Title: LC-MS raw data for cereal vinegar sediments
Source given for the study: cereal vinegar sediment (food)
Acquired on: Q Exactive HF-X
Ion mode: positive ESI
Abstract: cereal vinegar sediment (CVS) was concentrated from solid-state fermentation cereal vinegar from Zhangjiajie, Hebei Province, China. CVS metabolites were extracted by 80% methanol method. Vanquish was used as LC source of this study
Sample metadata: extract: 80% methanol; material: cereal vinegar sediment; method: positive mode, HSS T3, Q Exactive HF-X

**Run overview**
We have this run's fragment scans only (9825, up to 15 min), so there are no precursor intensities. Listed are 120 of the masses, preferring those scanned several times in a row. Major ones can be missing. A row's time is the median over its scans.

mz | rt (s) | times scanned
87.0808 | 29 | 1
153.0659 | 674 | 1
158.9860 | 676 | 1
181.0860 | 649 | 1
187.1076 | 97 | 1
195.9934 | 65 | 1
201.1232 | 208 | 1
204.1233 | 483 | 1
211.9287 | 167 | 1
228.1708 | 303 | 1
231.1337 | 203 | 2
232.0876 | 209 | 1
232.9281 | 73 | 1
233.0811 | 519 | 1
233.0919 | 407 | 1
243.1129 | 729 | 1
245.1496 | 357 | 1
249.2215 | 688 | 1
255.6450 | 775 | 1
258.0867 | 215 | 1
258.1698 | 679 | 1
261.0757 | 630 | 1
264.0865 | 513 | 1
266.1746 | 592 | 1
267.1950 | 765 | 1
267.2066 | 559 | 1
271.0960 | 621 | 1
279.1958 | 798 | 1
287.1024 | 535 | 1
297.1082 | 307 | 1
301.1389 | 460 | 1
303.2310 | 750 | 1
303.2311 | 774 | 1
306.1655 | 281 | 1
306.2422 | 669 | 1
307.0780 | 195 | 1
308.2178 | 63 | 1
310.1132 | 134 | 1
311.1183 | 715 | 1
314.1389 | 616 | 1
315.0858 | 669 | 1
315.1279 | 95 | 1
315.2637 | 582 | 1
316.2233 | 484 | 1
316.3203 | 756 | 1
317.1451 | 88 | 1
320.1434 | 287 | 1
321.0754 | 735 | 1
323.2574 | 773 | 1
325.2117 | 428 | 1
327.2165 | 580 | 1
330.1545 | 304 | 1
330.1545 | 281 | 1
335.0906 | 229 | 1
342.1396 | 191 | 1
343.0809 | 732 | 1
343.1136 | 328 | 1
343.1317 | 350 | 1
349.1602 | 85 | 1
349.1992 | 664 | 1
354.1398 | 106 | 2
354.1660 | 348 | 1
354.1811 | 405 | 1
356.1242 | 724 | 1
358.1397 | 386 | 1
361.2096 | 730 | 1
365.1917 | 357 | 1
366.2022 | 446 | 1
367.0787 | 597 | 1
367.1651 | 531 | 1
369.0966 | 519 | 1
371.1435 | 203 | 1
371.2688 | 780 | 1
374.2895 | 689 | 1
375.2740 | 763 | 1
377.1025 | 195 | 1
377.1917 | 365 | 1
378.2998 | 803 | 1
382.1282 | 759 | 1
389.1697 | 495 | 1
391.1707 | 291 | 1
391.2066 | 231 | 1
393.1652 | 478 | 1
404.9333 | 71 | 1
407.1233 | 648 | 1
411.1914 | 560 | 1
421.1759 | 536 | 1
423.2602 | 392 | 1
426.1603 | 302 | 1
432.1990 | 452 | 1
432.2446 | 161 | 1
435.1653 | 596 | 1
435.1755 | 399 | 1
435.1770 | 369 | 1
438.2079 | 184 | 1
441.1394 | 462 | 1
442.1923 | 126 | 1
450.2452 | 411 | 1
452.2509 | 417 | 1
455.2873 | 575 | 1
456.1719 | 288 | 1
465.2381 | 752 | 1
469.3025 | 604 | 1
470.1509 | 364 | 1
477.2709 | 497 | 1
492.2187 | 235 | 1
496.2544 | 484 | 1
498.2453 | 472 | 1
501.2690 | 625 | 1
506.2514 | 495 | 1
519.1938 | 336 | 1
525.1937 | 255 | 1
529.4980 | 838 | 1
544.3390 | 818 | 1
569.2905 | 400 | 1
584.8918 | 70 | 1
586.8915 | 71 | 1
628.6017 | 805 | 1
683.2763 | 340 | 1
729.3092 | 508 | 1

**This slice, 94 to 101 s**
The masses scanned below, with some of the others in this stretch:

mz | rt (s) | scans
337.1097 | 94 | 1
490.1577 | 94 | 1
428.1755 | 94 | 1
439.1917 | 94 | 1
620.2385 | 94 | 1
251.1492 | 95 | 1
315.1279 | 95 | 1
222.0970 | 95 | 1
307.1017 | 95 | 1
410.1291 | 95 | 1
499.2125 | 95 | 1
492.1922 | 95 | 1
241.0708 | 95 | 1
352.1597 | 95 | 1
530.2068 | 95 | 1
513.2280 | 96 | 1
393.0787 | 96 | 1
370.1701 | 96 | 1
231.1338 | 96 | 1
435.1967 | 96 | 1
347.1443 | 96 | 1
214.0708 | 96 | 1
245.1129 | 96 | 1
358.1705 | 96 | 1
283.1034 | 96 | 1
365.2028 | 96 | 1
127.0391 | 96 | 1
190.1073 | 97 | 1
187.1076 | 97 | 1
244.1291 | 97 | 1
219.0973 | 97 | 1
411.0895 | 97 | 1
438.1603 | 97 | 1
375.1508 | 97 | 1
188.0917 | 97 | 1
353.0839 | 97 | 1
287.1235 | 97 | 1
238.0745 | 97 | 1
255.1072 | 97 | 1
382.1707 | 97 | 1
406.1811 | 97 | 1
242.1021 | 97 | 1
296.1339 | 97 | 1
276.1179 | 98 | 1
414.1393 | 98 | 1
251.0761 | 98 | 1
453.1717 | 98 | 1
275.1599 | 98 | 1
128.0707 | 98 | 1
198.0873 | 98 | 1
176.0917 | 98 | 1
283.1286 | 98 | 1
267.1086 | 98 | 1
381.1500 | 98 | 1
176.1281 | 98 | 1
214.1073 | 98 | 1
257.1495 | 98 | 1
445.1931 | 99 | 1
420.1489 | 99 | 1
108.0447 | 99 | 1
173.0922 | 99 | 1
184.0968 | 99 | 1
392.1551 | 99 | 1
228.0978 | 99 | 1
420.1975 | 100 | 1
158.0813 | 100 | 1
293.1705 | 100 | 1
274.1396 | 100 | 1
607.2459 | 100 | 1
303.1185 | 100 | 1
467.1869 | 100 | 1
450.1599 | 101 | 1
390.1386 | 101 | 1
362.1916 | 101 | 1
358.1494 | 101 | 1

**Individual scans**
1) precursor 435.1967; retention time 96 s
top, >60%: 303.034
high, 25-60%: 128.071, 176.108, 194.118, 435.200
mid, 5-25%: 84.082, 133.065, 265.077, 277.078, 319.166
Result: Ion formula probably C18H31N2O10+. This ion alone may not settle the call. Confidence 0.79.
Assigned peaks:
- m/z 84.082 C5H10N+
- m/z 128.071 C6H10NO2+
- m/z 133.065 C9H9O+
- m/z 176.108 C11H14NO+
- m/z 194.118 C11H16NO2+
- m/z 319.166 C17H23N2O4+
- m/z 435.200 C18H31N2O10+ precursor

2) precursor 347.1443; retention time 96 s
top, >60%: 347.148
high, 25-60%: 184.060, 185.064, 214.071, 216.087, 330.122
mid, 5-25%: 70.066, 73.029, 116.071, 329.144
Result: Ion formula probably C14H23N2O8+. This ion alone may not settle the call. Confidence 0.62.
Assigned peaks:
- m/z 70.066 C4H8N+
- m/z 73.029 C3H5O2+
- m/z 116.071 C5H10NO2+
- m/z 214.071 C9H12NO5+ (C5H11NO3 lost)
- m/z 216.087 C9H14NO5+ (C5H9NO3 lost)
- m/z 347.148 C14H23N2O8+ precursor

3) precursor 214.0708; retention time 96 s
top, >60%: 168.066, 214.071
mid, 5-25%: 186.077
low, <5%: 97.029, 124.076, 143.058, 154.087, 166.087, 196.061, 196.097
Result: The ion is C9H12NO5+. Confidence 1.00.
Assigned peaks:
- m/z 124.076 C7H10NO+ (C2H2O4 lost)
- m/z 168.066 C8H10NO3+ (CH2O2 lost)
- m/z 186.077 C8H12NO4+ (CO lost)
- m/z 196.061 C9H10NO4+ (H2O lost)
- m/z 214.071 C9H12NO5+ precursor

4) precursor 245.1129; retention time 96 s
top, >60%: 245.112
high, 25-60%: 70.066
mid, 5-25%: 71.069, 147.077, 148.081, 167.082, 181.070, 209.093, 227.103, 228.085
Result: Losses from the precursor: H2O to 227.103, 2 H2O to 209.093. By mass alone: 167.082 C8H11N2O2+, 147.077 C5H11N2O3+, 70.066 C4H8N+. Commonly read as 70.066 (proline immonium), though other structures fit.

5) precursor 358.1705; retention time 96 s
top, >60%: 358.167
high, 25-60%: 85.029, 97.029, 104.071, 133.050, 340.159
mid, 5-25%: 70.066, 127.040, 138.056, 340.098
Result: By mass alone: 138.056 C7H8NO2+, 133.050 C5H9O4+, 127.040 C6H7O3+, 104.071 C4H10NO2+, 97.029 C5H5O2+, 85.029 C4H5O2+, 70.066 C4H8N+. Commonly read as 70.066 (proline immonium), though other structures fit.

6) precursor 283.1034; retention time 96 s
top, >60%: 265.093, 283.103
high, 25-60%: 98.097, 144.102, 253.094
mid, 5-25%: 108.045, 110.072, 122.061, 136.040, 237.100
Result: Losses from the precursor: H2O to 265.093, CH2O to 253.094, CH2O2 to 237.100. By mass alone: 144.102 C7H14NO2+, 122.061 C7H8NO+, 110.072 C5H8N3+, 108.045 C6H6NO+, 98.097 C6H12N+. Commonly read as 110.072 (histidine immonium), though other structures fit.

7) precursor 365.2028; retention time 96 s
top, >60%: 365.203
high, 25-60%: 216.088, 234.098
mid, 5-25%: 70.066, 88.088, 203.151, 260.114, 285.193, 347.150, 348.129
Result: Losses from the precursor: C6H10O5 to 203.151. Candidate ion formulas, none certain: C14H29N4O7+, score 0.75. If right, neutral C14H28N4O7, [M+H]+. Under C14H29N4O7+: fragments: 285.193 C13H25N4O3+, 260.114 C11H18NO6+, 234.098 C9H16NO6+, 216.088 C9H14NO5+, 203.151 C8H19N4O2+, 88.088 C3H10N3+, 70.066 C4H8N+.

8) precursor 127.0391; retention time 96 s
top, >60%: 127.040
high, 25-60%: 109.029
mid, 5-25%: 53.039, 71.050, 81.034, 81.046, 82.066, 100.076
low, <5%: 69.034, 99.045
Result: The ion is C6H7O3+. Confidence 1.00.
Assigned peaks:
- m/z 53.039 C4H5+ (C2H2O3 lost)
- m/z 69.034 C4H5O+ (C2H2O2 lost)
- m/z 71.050 C4H7O+ (C2O2 lost)
- m/z 81.034 C5H5O+ (CH2O2 lost)
- m/z 99.045 C5H7O2+ (CO lost)
- m/z 109.029 C6H5O2+ (H2O lost)
- m/z 127.040 C6H7O3+ precursor

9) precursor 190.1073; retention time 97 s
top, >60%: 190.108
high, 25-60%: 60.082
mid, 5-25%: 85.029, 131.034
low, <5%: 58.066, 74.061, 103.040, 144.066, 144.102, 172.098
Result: The ion is C8H16NO4+. Confidence 1.00.
Assigned peaks:
- m/z 60.082 C3H10N+ (C5H6O4 lost)
- m/z 85.029 C4H5O2+ (C4H11NO2 lost)
- m/z 131.034 C5H7O4+ (C3H9N lost)
- m/z 144.066 C6H10NO3+ (C2H6O lost)
- m/z 144.102 C7H14NO2+ (CH2O2 lost)
- m/z 172.098 C8H14NO3+ (H2O lost)
- m/z 190.108 C8H16NO4+ precursor

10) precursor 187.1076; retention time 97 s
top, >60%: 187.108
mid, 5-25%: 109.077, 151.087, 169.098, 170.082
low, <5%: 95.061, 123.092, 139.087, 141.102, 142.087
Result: C8H15N2O3+; most likely C8H14N2O3 as [M+H]+. No structure assigned. Confidence 0.91.
Assigned peaks:
- m/z 95.061 C5H7N2+ (C3H8O3 lost)
- m/z 109.077 C6H9N2+ (C2H6O3 lost)
- m/z 123.092 C7H11N2+ (CH2O2 + H2O lost)
- m/z 139.087 C7H11N2O+ (CH4O2 lost)
- m/z 141.102 C7H13N2O+ (CH2O2 lost)
- m/z 142.087 C7H12NO2+ (CH3NO lost)
- m/z 151.087 C8H11N2O+ (2 H2O lost)
- m/z 169.098 C8H13N2O2+ (H2O lost)
- m/z 170.082 C8H12NO3+ (NH3 lost)
- m/z 187.108 C8H15N2O3+ precursor

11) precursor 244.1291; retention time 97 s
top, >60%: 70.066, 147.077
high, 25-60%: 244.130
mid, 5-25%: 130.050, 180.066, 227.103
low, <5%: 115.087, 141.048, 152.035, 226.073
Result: The ion is C10H18N3O4+. Confidence 1.00.
Assigned peaks:
- m/z 70.066 C4H8N+ (C6H10N2O4 lost)
- m/z 130.050 C5H8NO3+ (C5H10N2O lost)
- m/z 147.077 C5H11N2O3+ (C5H7NO lost)
- m/z 180.066 C9H10NO3+
- m/z 227.103 C10H15N2O4+ (NH3 lost)
- m/z 244.130 C10H18N3O4+ precursor

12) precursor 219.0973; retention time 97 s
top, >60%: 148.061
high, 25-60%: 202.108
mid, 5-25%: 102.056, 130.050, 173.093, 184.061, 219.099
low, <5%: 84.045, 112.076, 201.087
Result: C8H15N2O5+; most likely C8H14N2O5 as [M+H]+. No structure assigned. Confidence 1.00.
Chance of each structure for C8H14N2O5 [M+H]+:
- Alanine glutamate, CC(N)C(=O)NC(CCC(=O)O)C(=O)O (11%)
- none of these (89%)
Assigned peaks:
- m/z 84.045 C4H6NO+ (C4H9NO4 lost)
- m/z 102.056 C4H8NO2+ (C4H7NO3 lost)
- m/z 112.076 C6H10NO+ (C2H5NO4 lost)
- m/z 130.050 C5H8NO3+ (C3H7NO2 lost)
- m/z 148.061 C5H10NO4+ (C3H5NO lost)
- m/z 173.093 C7H13N2O3+ (CH2O2 lost)
- m/z 184.061 C8H10NO4+ (H2O + NH3 lost)
- m/z 219.099 C8H15N2O5+ precursor

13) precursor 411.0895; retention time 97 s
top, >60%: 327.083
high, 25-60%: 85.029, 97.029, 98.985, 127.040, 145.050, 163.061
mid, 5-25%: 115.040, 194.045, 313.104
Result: By mass alone: 127.040 C6H7O3+, 115.040 C5H7O3+, 97.029 C5H5O2+, 85.029 C4H5O2+.

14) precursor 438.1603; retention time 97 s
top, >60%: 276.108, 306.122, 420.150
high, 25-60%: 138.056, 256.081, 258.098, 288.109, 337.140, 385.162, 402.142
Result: Losses from the precursor: 2 H2O to 402.142, C6H10O5 to 276.108, C6H12O6 to 258.098. By mass alone: 138.056 C7H8NO2+.

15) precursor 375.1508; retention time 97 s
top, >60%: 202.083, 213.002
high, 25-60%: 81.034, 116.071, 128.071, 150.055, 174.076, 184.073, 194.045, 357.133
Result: By mass alone: 128.071 C6H10NO2+, 116.071 C5H10NO2+, 81.034 C5H5O+.

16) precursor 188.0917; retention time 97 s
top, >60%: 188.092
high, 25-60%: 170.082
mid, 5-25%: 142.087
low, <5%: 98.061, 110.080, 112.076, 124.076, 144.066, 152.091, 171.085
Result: The ion is C8H14NO4+. Confidence 1.00.
Assigned peaks:
- m/z 112.076 C6H10NO+ (C2H4O3 lost)
- m/z 142.087 C7H12NO2+ (CH2O2 lost)
- m/z 170.082 C8H12NO3+ (H2O lost)
- m/z 188.092 C8H14NO4+ precursor

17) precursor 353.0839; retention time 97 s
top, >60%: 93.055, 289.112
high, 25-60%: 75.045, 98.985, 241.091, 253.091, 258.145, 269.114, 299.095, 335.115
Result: Ion formula probably C14H18NaO9+.

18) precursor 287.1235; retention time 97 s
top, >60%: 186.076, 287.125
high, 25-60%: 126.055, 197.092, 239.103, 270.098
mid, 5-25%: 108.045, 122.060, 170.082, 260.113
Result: The ion is C12H19N2O6+. Confidence 0.97.
Assigned peaks:
- m/z 108.045 C6H6NO+ (C6H13NO5 lost)
- m/z 122.060 C7H8NO+ (C5H11NO5 lost)
- m/z 126.055 C6H8NO2+ (C6H11NO4 lost)
- m/z 170.082 C8H12NO3+ (C4H7NO3 lost)
- m/z 186.076 C8H12NO4+ (C4H7NO2 lost)
- m/z 197.092 C9H13N2O3+ (C3H6O3 lost)
- m/z 239.103 C11H15N2O4+ (CH4O2 lost)
- m/z 260.113 C11H18NO6+ (HCN lost)
- m/z 270.098 C12H16NO6+ (NH3 lost)
- m/z 287.125 C12H19N2O6+ precursor

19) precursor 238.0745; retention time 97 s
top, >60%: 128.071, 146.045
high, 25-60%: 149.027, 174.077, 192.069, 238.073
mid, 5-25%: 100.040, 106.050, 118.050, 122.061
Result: The ion is C8H16NO5S+. Confidence 0.98.
Assigned peaks:
- m/z 100.040 C4H6NO2+ (C4H10O3S lost)
- m/z 106.050 C3H8NO3+ (C5H8O2S lost)
- m/z 118.050 C4H8NO3+ (C4H8O2S lost)
- m/z 122.061 C7H8NO+
- m/z 128.071 C6H10NO2+ (C2H6O3S lost)
- m/z 146.045 C5H8NO4+ (C3H8OS lost)
- m/z 149.027 C5H9O3S+ (C3H7NO2 lost)
- m/z 174.077 C7H12NO4+ (CH4OS lost)
- m/z 192.069 C7H14NO3S+ (CH2O2 lost)
- m/z 238.073 C8H16NO5S+ precursor

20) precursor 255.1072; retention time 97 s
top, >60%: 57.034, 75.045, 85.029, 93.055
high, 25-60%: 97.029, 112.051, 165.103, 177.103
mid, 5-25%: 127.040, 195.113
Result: Losses from the precursor: C6H10O5 to 93.055, C6H12O6 to 75.045. By mass alone: 127.040 C6H7O3+, 112.051 C4H6N3O+, 97.029 C5H5O2+, 93.055 C3H9O3+, 85.029 C4H5O2+, 75.045 C3H7O2+, 57.034 C3H5O+.

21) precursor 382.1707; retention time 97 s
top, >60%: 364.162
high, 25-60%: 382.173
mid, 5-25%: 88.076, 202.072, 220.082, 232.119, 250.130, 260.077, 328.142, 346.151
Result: C15H28NO10+; most likely C15H27NO10 as [M+H]+. No structure assigned. Confidence 0.85.
Assigned peaks:
- m/z 88.076 C4H10NO+
- m/z 202.072 C8H12NO5+ (C7H16O5 lost)
- m/z 220.082 C8H14NO6+ (C7H14O4 lost)
- m/z 232.119 C10H18NO5+ (C5H10O5 lost)
- m/z 250.130 C10H20NO6+ (C5H8O4 lost)
- m/z 346.151 C15H24NO8+ (2 H2O lost)
- m/z 364.162 C15H26NO9+ (H2O lost)
- m/z 382.173 C15H28NO10+ precursor

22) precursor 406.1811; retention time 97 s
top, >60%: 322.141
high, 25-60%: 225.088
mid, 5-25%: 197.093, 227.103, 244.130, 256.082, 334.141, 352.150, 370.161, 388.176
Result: Losses from the precursor: 2 H2O to 370.161, 3 H2O to 352.150, C6H10O5 to 244.130.

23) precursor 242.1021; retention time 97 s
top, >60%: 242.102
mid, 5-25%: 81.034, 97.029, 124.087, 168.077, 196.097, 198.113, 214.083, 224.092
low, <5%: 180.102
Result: The ion is C11H16NO5+. This ion alone may not settle the call. Confidence 0.94.
Assigned peaks:
- m/z 81.034 C5H5O+ (C6H11NO4 lost)
- m/z 97.029 C5H5O2+ (C6H11NO3 lost)
- m/z 180.102 C10H14NO2+ (CH2O3 lost)
- m/z 196.097 C10H14NO3+ (CH2O2 lost)
- m/z 198.113 C10H16NO3+ (CO2 lost)
- m/z 224.092 C11H14NO4+ (H2O lost)
- m/z 242.102 C11H16NO5+ precursor

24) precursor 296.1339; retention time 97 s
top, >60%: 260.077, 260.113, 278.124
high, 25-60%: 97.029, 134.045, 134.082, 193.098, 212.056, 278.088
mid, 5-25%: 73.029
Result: C11H22NO8+; most likely C11H21NO8 as [M+H]+. No structure assigned. Confidence 0.94.
Assigned peaks:
- m/z 73.029 C3H5O2+
- m/z 97.029 C5H5O2+
- m/z 134.045 C4H8NO4+ (C7H14O4 lost)
- m/z 134.082 C5H12NO3+ (C6H10O5 lost)
- m/z 212.056 C9H10NO5+
- m/z 260.113 C11H18NO6+ (2 H2O lost)
- m/z 278.124 C11H20NO7+ (H2O lost)

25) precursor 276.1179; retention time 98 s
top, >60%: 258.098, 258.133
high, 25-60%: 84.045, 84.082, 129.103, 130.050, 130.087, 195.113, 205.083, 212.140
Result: By mass alone: 130.087 C6H12NO2+, 130.050 C5H8NO3+, 129.103 C6H13N2O+, 84.082 C5H10N+, 84.045 C4H6NO+. Commonly read as 84.082 (lysine or pipecolate immonium), 84.045 (glutamate or glutamine fragment), though other structures fit.

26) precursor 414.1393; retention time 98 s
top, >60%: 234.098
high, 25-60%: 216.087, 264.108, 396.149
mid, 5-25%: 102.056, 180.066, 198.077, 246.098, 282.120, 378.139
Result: By mass alone: 102.056 C4H8NO2+.

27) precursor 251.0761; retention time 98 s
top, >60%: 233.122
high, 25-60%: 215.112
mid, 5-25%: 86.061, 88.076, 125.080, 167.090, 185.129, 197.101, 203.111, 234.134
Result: By mass alone: 88.076 C4H10NO+, 86.061 C4H8NO+.

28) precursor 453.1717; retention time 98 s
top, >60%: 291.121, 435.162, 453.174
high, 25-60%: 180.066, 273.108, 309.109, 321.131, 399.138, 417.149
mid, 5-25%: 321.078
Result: The ion is C17H29N2O12+. Confidence 0.95.
Assigned peaks:
- m/z 180.066 C9H10NO3+
- m/z 273.108 C11H17N2O6+ (C6H12O6 lost)
- m/z 291.121 C11H19N2O7+ (C6H10O5 lost)
- m/z 309.109 C14H17N2O6+
- m/z 321.078 C7H17N2O12+ (C10H12 lost)
- m/z 321.131 C12H21N2O8+ (C5H8O4 lost)
- m/z 435.162 C17H27N2O11+ (H2O lost)
- m/z 453.174 C17H29N2O12+ precursor

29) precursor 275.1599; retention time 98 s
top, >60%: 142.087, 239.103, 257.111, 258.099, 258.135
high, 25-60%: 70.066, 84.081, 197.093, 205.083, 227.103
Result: Ion formula probably C12H23N2O5+. Confidence 0.72.
Assigned peaks:
- m/z 70.066 C4H8N+
- m/z 84.081 C5H10N+ (C7H13NO5 lost)
- m/z 142.087 C7H12NO2+ (C5H11NO3 lost)
- m/z 197.093 C9H13N2O3+
- m/z 205.083 C7H13N2O5+ (C5H10 lost)
- m/z 227.103 C10H15N2O4+
- m/z 258.135 C12H20NO5+ (NH3 lost)

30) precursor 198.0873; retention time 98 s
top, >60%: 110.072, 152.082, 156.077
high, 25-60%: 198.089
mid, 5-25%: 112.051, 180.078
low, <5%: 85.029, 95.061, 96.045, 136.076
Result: Neutral formula C8H11N3O3 ([M+H]+); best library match N-Acetylhistidine, SMILES CC(=O)NC(Cc1cnc[nH]1)C(=O)O.
Assigned peaks:
- m/z 95.061 C5H7N2+ (C3H5NO3 lost)
- m/z 110.072 C5H8N3+ histidine immonium
- m/z 152.082 C7H10N3O+ (CH2O2 lost)
- m/z 156.077 C6H10N3O2+ (C2H2O lost)
- m/z 180.078 C8H10N3O2+ (H2O lost)
- m/z 198.089 C8H12N3O3+ precursor

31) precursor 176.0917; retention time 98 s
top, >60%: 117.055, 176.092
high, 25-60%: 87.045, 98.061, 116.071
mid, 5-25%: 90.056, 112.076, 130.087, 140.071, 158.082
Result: The ion is C7H14NO4+. Confidence 1.00.
Assigned peaks:
- m/z 87.045 C4H7O2+ (C3H7NO2 lost)
- m/z 90.056 C3H8NO2+ (C4H6O2 lost)
- m/z 98.061 C5H8NO+ (C2H6O3 lost)
- m/z 112.076 C6H10NO+ (CH2O2 + H2O lost)
- m/z 116.071 C5H10NO2+ (C2H4O2 lost)
- m/z 117.055 C5H9O3+ (C2H5NO lost)
- m/z 130.087 C6H12NO2+ (CH2O2 lost)
- m/z 140.071 C7H10NO2+ (2 H2O lost)
- m/z 158.082 C7H12NO3+ (H2O lost)
- m/z 176.092 C7H14NO4+ precursor

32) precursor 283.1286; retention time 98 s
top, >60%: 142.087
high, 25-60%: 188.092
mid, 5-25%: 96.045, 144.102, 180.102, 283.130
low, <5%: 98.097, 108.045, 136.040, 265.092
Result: Ion formula probably C13H19N2O5+. Confidence 0.63.
Assigned peaks:
- m/z 96.045 C5H6NO+ (C8H13NO4 lost)
- m/z 108.045 C6H6NO+ (C7H13NO4 lost)
- m/z 136.040 C7H6NO2+ (C6H13NO3 lost)
- m/z 142.087 C7H12NO2+ (C6H7NO3 lost)
- m/z 144.102 C7H14NO2+ (C6H5NO3 lost)
- m/z 180.102 C10H14NO2+ (C3H5NO3 lost)
- m/z 188.092 C8H14NO4+ (C5H5NO lost)
- m/z 283.130 C13H19N2O5+ precursor

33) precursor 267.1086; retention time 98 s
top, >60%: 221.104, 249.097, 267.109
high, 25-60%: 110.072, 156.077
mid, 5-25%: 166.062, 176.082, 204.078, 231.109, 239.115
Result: The ion is C11H15N4O4+. Confidence 1.00. Class: Carboxylic acids and derivatives.
Chance of each structure:
- O=C1CCC(C(=O)NC(Cc2cnc[nH]2)C(=O)O)N1 as [M+H]+ (6%)
- Glutamylhistidine, NC(CCC(=O)O)C(=O)NC(Cc1c[nH]cn1)C(=O)O as [M+H-H2O]+ (6%)
- none of these (88%)
Assigned peaks:
- m/z 110.072 C5H8N3+ (C6H7NO4 lost)
- m/z 156.077 C6H10N3O2+ (C5H5NO2 lost)
- m/z 166.062 C7H8N3O2+ (C4H7NO2 lost)
- m/z 176.082 C9H10N3O+ (C2H5NO3 lost)
- m/z 204.078 C10H10N3O2+ (CH5NO2 lost)
- m/z 221.104 C10H13N4O2+ (CH2O2 lost)
- m/z 239.115 C10H15N4O3+ (CO lost)
- m/z 267.109 C11H15N4O4+ precursor

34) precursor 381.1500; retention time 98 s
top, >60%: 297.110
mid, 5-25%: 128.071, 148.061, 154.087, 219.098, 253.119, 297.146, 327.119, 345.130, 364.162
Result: Losses from the precursor: 2 H2O to 345.130, 3 H2O to 327.119, C6H10O5 to 219.098. By mass alone: 154.087 C8H12NO2+, 128.071 C6H10NO2+.

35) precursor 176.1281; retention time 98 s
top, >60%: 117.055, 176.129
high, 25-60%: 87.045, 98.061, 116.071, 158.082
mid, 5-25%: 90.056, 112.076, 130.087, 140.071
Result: C8H18NO3+; most likely C8H18NO3 as [M]+. No structure assigned. Confidence 0.83.
Assigned peaks:
- m/z 87.045 C4H7O2+ (C4H11NO lost)
- m/z 90.056 C3H8NO2+ (C5H10O lost)
- m/z 98.061 C5H8NO+
- m/z 112.076 C6H10NO+
- m/z 116.071 C5H10NO2+ (C3H8O lost)
- m/z 117.055 C5H9O3+ (C3H9N lost)
- m/z 130.087 C6H12NO2+ (C2H6O lost)
- m/z 176.129 C8H18NO3+ precursor

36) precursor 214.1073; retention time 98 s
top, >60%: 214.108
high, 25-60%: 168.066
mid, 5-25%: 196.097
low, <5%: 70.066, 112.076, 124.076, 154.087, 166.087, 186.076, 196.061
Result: The ion is C10H16NO4+. Confidence 1.00.
Assigned peaks:
- m/z 70.066 C4H8N+ (C6H8O4 lost)
- m/z 112.076 C6H10NO+ (C4H6O3 lost)
- m/z 124.076 C7H10NO+ (C3H6O3 lost)
- m/z 154.087 C8H12NO2+ (C2H4O2 lost)
- m/z 166.087 C9H12NO2+ (CH4O2 lost)
- m/z 168.066 C8H10NO3+ (C2H6O lost)
- m/z 186.076 C8H12NO4+ (C2H4 lost)
- m/z 196.097 C10H14NO3+ (H2O lost)
- m/z 214.108 C10H16NO4+ precursor

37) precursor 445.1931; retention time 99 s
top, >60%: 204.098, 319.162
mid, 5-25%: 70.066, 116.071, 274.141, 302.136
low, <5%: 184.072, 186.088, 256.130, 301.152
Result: C18H29N4O9+; most likely C18H28N4O9 as [M+H]+. No structure assigned. Confidence 0.77.
Assigned peaks:
- m/z 70.066 C4H8N+
- m/z 116.071 C5H10NO2+
- m/z 204.098 C7H14N3O4+
- m/z 274.141 C11H20N3O5+ (C7H9NO4 lost)
- m/z 302.136 C12H20N3O6+ (C6H9NO3 lost)
- m/z 319.162 C12H23N4O6+ (C6H6O3 lost)

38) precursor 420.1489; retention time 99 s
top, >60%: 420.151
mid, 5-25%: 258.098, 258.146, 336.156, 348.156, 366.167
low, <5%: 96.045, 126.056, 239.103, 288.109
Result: Ion formula probably C17H26NO11+. This ion alone may not settle the call.

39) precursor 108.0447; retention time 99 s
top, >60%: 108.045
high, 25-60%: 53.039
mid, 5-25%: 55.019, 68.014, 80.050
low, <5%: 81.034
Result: Ion formula probably C6H6NO+. Confidence 0.86.
Chance of each structure for C6H7NO2 [M+H-H2O]+:
- 3-amino-4-hydroxycyclohexa-2,5-dien-1-one, NC1=CC(=O)C=CC1O (17%)
- 6-(hydroxymethyl)pyridin-3-ol, OCc1ccc(O)cn1 (7%)
- 2-(hydroxymethyl)-3H-pyridin-4-one, O=C1C=CN=C(CO)C1 (5%)
- none of these (71%)
Assigned peaks:
- m/z 53.039 C4H5+ (C2HNO lost)
- m/z 55.019 C3H3O+ (C3H3N lost)
- m/z 68.014 C3H2NO+ (C3H4 lost)
- m/z 80.050 C5H6N+ (CO lost)
- m/z 81.034 C5H5O+ (HCN lost)
- m/z 108.045 C6H6NO+ precursor

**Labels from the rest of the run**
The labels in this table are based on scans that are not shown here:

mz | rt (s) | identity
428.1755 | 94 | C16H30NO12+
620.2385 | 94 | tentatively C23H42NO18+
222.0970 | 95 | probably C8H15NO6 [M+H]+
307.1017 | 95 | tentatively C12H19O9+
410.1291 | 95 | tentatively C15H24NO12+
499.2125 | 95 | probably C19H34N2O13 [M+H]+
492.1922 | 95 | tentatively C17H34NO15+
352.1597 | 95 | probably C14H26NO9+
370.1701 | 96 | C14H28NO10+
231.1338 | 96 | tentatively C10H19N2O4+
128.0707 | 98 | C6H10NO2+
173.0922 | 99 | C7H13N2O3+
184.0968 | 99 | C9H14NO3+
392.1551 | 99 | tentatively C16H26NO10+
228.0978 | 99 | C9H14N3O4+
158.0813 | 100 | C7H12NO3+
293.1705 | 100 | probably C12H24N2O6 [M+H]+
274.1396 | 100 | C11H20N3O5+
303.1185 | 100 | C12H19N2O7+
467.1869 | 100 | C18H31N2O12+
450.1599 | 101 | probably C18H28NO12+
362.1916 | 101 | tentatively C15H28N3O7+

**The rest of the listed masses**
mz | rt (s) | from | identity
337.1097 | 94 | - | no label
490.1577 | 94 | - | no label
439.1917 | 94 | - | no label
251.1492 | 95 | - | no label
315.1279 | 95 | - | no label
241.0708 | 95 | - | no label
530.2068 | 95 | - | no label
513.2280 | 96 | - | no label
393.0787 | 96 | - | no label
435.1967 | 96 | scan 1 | tentatively C18H31N2O10+
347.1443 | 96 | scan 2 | tentatively C14H23N2O8+
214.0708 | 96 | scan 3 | C9H12NO5+
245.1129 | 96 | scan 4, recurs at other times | no label (perhaps background, or a peak's tail)
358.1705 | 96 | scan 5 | no label
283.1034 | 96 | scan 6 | no label
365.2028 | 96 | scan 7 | no label
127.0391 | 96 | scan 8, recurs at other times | C6H7O3+ (perhaps background, or a peak's tail)
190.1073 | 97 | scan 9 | C8H16NO4+
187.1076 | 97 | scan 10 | probably C8H14N2O3 [M+H]+
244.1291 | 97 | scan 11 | C10H18N3O4+
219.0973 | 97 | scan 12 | probably C8H14N2O5 [M+H]+
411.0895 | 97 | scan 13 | no label
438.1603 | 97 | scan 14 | no label
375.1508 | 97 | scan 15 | no label
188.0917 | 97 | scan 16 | C8H14NO4+
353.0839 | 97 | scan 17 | tentatively C14H18NaO9+
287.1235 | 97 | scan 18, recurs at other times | C12H19N2O6+ (perhaps background, or a peak's tail)
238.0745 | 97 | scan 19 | C8H16NO5S+
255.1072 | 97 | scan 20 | no label
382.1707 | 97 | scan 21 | probably C15H27NO10 [M+H]+
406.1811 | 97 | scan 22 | no label
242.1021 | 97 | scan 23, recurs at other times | probably C11H16NO5+ (perhaps background, or a peak's tail)
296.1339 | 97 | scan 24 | probably C11H21NO8 [M+H]+
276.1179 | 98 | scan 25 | no label
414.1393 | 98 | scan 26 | no label
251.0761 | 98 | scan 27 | no label
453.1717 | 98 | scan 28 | C17H29N2O12+
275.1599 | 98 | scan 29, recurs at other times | tentatively C12H23N2O5+ (perhaps background, or a peak's tail)
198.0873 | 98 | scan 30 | putatively N-Acetylhistidine, C8H11N3O3 [M+H]+
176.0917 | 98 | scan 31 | C7H14NO4+
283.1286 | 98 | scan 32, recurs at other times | tentatively C13H19N2O5+ (perhaps background, or a peak's tail)
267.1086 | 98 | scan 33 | C11H15N4O4+
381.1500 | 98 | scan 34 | no label
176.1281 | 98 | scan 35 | probably C8H18NO3 [M]+
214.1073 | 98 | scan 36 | C10H16NO4+
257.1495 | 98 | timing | probably [M+H-2H2O]+ of the molecule that gives 293.1705 (C12H24N2O6)
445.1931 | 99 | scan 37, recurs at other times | probably C18H28N4O9 [M+H]+ (perhaps background, or a peak's tail)
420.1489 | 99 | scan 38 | tentatively C17H26NO11+
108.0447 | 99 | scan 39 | tentatively C6H6NO+
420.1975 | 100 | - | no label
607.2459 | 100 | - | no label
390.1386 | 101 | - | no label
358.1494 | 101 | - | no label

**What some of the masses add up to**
- At 100 s, 2 masses probably come from one molecule, C12H24N2O6: 293.1705 [M+H]+ and 257.1495 [M+H-2H2O]+.